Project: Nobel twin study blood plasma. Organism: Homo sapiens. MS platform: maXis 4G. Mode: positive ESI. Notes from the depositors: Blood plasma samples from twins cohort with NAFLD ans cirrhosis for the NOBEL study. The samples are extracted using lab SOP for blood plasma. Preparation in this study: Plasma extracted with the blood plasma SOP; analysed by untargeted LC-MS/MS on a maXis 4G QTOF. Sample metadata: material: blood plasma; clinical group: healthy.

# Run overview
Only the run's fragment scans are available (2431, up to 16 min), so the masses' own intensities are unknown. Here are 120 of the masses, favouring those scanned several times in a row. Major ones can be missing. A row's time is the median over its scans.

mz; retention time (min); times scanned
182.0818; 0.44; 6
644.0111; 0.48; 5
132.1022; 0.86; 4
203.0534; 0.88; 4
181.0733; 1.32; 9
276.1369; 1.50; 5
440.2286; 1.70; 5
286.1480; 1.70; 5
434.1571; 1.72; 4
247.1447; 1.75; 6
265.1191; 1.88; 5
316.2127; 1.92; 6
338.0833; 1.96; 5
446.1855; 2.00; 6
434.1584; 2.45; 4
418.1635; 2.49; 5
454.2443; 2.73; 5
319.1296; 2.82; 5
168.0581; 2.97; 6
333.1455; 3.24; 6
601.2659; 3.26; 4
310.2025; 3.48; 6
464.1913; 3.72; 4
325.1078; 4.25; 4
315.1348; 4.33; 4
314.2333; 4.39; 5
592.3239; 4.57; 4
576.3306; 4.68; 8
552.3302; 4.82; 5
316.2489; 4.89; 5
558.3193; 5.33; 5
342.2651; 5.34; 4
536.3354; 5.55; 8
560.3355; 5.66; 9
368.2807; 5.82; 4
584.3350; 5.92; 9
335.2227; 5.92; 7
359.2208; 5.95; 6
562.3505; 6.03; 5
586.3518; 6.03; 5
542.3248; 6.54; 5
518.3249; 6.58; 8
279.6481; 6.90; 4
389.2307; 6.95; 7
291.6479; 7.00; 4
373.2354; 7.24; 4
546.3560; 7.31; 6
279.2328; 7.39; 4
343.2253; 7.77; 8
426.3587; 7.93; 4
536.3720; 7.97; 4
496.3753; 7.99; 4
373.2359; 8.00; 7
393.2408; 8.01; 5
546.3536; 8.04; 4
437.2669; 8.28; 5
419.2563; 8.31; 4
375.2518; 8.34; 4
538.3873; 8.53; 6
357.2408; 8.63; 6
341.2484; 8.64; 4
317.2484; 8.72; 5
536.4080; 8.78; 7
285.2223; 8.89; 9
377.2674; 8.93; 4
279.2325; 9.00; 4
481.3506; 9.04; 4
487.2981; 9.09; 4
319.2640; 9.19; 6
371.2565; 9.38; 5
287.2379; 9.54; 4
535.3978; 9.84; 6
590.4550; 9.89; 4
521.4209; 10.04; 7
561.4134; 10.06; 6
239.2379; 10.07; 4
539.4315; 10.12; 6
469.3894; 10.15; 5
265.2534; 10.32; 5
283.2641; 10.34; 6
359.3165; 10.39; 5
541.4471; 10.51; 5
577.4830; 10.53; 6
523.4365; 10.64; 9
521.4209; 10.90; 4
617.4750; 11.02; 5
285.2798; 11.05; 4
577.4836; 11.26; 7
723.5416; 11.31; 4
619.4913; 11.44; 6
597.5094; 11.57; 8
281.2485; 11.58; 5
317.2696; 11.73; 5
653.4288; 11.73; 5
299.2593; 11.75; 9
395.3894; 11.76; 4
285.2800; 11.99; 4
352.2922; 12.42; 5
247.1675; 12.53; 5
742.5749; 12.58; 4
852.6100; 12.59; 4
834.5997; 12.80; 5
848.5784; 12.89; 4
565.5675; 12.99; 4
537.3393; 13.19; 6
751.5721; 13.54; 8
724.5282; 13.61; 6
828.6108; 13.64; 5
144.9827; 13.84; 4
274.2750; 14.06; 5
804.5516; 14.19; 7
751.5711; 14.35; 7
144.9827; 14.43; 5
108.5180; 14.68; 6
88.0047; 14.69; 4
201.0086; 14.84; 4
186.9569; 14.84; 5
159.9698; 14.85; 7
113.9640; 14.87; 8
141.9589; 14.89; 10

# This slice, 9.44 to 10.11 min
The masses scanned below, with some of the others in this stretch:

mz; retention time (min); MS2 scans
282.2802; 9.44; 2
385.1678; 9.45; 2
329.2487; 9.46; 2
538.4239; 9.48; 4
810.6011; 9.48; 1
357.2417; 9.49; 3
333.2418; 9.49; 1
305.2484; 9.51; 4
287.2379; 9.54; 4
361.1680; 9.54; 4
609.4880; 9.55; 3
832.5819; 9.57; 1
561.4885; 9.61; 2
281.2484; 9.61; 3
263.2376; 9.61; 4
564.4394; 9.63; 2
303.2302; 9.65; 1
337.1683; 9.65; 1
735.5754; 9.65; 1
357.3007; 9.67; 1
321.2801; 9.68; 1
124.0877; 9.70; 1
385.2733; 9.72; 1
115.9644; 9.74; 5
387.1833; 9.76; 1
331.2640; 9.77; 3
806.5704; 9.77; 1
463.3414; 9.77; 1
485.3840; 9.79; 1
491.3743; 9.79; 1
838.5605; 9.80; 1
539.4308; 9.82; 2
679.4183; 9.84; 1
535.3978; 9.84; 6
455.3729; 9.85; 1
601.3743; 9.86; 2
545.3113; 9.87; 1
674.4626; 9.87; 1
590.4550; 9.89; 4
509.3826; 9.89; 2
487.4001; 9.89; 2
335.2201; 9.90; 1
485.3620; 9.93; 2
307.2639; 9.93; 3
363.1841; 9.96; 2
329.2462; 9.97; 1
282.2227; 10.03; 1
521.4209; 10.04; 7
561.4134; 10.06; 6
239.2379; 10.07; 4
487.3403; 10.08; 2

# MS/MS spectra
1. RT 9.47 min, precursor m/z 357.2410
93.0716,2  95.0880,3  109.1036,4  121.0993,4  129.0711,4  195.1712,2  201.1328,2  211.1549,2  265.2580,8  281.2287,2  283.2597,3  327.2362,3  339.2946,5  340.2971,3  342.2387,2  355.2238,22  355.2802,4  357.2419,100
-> Tentative composition C21H34NaO3+.

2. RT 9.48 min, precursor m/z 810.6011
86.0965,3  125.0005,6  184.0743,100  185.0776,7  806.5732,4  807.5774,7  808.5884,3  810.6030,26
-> [M+H]+ of PC 38:4, C46H84NO8P (rule-based lipid annotation).

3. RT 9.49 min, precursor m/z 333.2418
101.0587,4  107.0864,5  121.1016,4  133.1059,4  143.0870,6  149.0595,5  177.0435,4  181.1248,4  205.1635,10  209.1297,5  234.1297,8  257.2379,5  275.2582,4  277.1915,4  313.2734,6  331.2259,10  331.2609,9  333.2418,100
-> Tentative composition C21H33O3+. Possibly formed in the source.

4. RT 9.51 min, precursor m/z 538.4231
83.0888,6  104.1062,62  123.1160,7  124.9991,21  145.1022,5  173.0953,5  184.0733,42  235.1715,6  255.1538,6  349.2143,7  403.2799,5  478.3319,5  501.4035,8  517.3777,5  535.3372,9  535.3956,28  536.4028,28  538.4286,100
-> Low-mass fragments fit 145.1022 C11H13+.

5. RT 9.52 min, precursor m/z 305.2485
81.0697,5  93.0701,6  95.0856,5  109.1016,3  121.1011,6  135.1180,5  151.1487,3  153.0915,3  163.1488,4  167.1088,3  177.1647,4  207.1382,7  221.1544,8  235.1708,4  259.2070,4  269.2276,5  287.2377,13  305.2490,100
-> Lipid FA 20:4 (C20H32O2, [M+H]+), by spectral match.

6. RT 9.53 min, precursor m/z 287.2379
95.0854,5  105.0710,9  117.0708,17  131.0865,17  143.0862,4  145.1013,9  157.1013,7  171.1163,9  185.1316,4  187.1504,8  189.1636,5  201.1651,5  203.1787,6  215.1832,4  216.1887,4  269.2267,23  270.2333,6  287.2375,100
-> Appears at about the same time as scan 5, and together they fit one molecule, C20H32O2, as [M+H]+ there and [M+H-H2O]+ here. The ion is then C20H31O+.

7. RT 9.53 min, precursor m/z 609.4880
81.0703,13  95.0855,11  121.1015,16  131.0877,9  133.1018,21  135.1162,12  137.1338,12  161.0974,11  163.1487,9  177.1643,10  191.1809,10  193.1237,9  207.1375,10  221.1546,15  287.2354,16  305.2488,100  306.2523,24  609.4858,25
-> Appears at about the same time as scan 5, and together they fit one molecule, C20H32O2, as [M+H]+ there and [2M+H]+ here. That would make the ion C40H65O4+.

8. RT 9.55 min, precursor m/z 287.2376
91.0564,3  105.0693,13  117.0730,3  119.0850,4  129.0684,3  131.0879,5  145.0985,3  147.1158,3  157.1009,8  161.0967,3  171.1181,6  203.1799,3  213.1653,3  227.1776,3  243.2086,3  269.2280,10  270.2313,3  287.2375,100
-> Comes out with scan 5, and together they fit one molecule, C20H32O2, as [M+H]+ there and [M+H-H2O]+ here. That would make the ion C20H31O+.

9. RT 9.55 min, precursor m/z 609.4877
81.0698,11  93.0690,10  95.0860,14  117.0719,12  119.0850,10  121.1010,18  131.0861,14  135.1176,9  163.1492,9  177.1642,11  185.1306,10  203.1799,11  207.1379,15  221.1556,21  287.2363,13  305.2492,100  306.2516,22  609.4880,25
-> Elutes with scan 5, and the two masses fit one molecule, C20H32O2, as [M+H]+ there and [2M+H]+ here. That would make the ion C40H65O4+.

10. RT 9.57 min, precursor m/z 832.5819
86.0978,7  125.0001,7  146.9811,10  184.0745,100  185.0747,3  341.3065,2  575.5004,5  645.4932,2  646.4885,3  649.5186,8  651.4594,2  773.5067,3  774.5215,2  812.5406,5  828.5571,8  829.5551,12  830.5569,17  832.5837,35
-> Elutes with scan 2, and the two masses fit one molecule, C46H84NO8P, as [M+H]+ there and [M+Na]+ here. That would make the ion C46H84NNaO8P+.

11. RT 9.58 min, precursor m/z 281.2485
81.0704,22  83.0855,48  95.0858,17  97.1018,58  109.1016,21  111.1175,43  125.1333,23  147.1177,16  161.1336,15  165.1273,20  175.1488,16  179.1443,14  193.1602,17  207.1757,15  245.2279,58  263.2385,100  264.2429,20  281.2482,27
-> Composition C18H33O2+; not identified further. Likely class: Fatty Acyls.

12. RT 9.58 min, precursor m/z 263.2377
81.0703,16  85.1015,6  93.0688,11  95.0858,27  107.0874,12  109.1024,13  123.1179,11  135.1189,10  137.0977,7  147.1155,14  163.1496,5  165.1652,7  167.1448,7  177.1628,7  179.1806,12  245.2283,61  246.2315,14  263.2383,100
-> Composition C18H31O+; not identified further. Likely class: Fatty Acyls. Possibly formed in the source.

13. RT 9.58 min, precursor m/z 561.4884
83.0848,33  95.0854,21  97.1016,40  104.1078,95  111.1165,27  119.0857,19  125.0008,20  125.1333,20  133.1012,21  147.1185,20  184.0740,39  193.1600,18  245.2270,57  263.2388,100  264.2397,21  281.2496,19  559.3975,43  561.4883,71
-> Low-mass fragments fit 111.1165 C8H15+, 104.1078 C5H14NO+, 97.1016 C7H13+, 95.0854 C7H11+, 83.0848 C6H11+. Often a marker: 104.1078 (choline); isomers are possible.

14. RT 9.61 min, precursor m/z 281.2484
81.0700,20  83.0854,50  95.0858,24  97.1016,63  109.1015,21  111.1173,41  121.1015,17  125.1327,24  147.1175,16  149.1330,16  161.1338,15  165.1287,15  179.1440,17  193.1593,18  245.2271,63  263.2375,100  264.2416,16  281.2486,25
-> Composition C18H33O2+; not identified further. Likely class: Fatty Acyls.

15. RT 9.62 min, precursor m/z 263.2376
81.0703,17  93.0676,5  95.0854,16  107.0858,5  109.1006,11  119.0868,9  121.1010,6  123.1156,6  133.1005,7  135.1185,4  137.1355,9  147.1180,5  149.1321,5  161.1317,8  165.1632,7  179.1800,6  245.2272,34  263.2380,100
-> Composition C18H31O+; not identified further. Likely class: Fatty Acyls. Possibly formed in the source.

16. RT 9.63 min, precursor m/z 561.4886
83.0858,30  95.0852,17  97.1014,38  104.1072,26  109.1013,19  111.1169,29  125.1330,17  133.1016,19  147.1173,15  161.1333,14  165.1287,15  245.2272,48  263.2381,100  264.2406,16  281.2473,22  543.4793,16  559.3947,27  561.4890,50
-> Composition C36H65O4+; not identified further. Likely class: Fatty Acyls.

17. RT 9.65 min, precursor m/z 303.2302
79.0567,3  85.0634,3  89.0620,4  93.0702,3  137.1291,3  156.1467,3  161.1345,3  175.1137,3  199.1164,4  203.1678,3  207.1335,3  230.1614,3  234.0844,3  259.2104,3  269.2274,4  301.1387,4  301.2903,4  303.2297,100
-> Tentative composition C18H32NaO2+. A better scan would help confirm this.

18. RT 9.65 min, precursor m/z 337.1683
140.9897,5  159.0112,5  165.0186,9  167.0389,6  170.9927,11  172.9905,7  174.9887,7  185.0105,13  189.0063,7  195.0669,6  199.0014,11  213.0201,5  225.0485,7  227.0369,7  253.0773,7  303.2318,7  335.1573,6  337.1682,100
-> Probably not a sample metabolite as such: nickel adduct ion, NiC18H31O2+. A better scan would help confirm this.

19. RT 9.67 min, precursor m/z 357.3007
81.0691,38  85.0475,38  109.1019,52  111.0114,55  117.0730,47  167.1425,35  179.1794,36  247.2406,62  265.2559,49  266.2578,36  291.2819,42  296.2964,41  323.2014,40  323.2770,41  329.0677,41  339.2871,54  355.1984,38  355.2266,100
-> Tentative composition C21H41O4+.

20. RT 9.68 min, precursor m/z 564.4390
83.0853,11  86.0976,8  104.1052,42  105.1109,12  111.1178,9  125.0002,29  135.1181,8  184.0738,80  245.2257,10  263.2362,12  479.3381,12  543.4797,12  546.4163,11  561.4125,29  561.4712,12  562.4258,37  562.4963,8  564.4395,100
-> Likely the lipid LPC O-22:1 (C30H62NO6P, [M+H]+).

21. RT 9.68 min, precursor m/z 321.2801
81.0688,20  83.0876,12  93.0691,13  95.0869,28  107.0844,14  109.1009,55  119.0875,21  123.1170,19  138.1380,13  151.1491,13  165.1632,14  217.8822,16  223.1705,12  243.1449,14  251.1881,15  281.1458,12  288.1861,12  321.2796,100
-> Composition C21H37O2+; not identified further.

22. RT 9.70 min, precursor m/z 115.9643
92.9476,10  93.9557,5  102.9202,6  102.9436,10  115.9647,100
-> Reads as inorganic or metal-containing ion.

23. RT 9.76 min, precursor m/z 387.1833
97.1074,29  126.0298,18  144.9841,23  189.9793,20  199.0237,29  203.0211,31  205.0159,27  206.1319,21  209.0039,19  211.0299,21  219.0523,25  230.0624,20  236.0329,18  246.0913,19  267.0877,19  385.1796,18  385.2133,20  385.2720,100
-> Not annotated.

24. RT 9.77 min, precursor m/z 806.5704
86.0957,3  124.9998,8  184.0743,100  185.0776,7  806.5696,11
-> PC 38:6, C46H80NO8P, [M+H]+; phosphatidylcholine by its class-specific fragments.

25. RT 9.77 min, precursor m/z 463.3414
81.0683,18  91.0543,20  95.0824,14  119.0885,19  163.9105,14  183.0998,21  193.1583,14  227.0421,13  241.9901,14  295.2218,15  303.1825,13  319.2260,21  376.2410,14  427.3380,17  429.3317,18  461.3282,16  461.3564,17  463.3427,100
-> Tentative composition C28H47O5+. A better scan would help confirm this. Much of the strong signal is not assigned to this ion.

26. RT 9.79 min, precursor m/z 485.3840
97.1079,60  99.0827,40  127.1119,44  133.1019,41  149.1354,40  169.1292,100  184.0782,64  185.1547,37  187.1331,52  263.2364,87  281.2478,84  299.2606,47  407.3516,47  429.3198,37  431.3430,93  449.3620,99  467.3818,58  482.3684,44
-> Precursor loses 2 H2O to 449.3620, C4H8 to 429.3198. Tentative composition C28H53O6+. A better scan would help confirm this. Much of the strong signal is not assigned to this ion.

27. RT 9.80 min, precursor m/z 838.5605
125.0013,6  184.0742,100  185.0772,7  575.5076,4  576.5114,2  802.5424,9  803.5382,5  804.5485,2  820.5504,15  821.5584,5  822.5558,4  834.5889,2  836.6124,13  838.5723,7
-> Precursor loses H2O to 820.5504. Likely formula C46H80NO10P ([M+H]+, ion C46H81NO10P+). Likely class: Glycerophospholipids.

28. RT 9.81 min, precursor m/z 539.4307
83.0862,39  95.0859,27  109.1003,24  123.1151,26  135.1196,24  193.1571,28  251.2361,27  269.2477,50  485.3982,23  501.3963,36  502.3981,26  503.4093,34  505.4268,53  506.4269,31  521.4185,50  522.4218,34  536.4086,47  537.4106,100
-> Precursor loses H2O to 521.4185, 2 H2O to 503.4093, 3 H2O to 485.3982. Tentative composition C32H59O6+. A better scan would help confirm this.

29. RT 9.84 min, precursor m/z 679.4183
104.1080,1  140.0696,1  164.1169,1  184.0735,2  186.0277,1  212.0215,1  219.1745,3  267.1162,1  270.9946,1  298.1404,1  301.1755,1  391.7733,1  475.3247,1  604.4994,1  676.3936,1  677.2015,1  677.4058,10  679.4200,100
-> Tentative composition C39H60NaO8+. A better scan would help confirm this.

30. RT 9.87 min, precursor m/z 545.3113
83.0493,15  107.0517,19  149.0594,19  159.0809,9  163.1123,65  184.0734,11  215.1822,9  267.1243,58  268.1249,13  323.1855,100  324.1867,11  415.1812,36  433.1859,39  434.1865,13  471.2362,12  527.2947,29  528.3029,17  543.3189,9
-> Composition C31H45O8+; not identified further.
Possible structures for C31H44O8 [M+H]+ (probability):
  CC(C)(C)c1cc(CCC(=O)OCC(CO)(CO)COC(=O)CCc2ccc(O)c(C(C)(C)C)c2)ccc1O: 22%
  something else: 78%

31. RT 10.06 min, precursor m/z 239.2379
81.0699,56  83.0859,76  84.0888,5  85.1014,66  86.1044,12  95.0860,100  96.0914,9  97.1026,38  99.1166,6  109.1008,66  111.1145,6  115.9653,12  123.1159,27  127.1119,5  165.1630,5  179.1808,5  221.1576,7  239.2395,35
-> Composition C16H31O+; not identified further. Likely class: Fatty Acyls. Possibly formed in the source.

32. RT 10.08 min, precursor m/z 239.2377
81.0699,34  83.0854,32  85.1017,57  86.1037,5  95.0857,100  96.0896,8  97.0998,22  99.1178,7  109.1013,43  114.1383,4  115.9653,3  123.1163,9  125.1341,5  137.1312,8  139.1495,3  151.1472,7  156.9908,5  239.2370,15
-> Composition C16H31O+; not identified further. Possibly formed in the source.

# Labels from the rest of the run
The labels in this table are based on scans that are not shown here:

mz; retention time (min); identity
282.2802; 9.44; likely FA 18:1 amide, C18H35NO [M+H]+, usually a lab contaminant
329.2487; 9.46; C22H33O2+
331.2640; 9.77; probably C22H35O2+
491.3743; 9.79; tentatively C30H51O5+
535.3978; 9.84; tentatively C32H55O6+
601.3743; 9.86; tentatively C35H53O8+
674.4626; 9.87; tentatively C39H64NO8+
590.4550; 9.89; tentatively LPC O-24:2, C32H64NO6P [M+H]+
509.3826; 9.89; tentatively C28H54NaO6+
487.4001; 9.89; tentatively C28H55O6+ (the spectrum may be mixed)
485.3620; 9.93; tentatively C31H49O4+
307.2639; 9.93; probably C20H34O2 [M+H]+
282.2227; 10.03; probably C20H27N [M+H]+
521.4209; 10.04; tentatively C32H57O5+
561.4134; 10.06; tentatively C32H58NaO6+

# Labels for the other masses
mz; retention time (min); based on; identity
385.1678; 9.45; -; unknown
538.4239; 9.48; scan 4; unknown
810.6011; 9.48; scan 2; PC 38:4, C46H84NO8P [M+H]+
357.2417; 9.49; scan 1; tentatively C21H34NaO3+
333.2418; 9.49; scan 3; tentatively C21H33O3+
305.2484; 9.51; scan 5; putatively FA 20:4, C20H32O2 [M+H]+
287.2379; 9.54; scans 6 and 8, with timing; probably [M+H-H2O]+ of the molecule that gives 305.2484 (putatively FA 20:4)
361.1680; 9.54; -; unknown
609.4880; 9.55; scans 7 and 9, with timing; probably [2M+H]+ of the molecule that gives 305.2484 (putatively FA 20:4)
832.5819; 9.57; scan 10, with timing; probably [M+Na]+ of the molecule that gives 810.6011 (PC 38:4)
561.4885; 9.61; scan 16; C36H65O4+
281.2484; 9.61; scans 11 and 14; C18H33O2+
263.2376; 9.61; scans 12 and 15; C18H31O+
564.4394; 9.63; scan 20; likely LPC O-22:1, C30H62NO6P [M+H]+
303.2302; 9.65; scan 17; tentatively C18H32NaO2+
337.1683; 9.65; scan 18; probably a nickel adduct ion
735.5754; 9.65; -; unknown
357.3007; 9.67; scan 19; tentatively C21H41O4+
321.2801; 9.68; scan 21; probably C21H37O2+
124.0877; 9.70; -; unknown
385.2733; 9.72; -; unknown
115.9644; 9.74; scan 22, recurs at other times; probably an inorganic or metal-containing ion (perhaps background, or a peak's tail)
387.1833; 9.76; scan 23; unknown
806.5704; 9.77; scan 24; PC 38:6, C46H80NO8P [M+H]+
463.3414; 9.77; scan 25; tentatively C28H47O5+ (the spectrum may be mixed)
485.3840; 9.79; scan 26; tentatively C28H53O6+ (the spectrum may be mixed)
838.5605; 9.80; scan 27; probably C46H80NO10P [M+H]+
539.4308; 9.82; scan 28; tentatively C32H59O6+
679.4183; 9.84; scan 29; tentatively C39H60NaO8+
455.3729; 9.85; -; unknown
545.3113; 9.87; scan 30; C31H45O8+
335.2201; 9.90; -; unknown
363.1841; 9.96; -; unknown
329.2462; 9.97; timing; probably [M+Na]+ of the molecule that gives 307.2639 (C20H34O2)
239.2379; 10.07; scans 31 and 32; C16H31O+
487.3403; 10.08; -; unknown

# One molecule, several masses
- At 9.48 min, 2 masses probably come from one molecule, PC 38:4 (C46H84NO8P): 810.6011 [M+H]+ and 832.5819 [M+Na]+.
- At 9.51 min, 3 masses probably come from one molecule, putatively FA 20:4 (C20H32O2): 305.2484 [M+H]+, 287.2379 [M+H-H2O]+ and 609.4880 [2M+H]+.
- At 9.93 min, 2 masses probably come from one molecule, C20H34O2: 307.2639 [M+H]+ and 329.2462 [M+Na]+.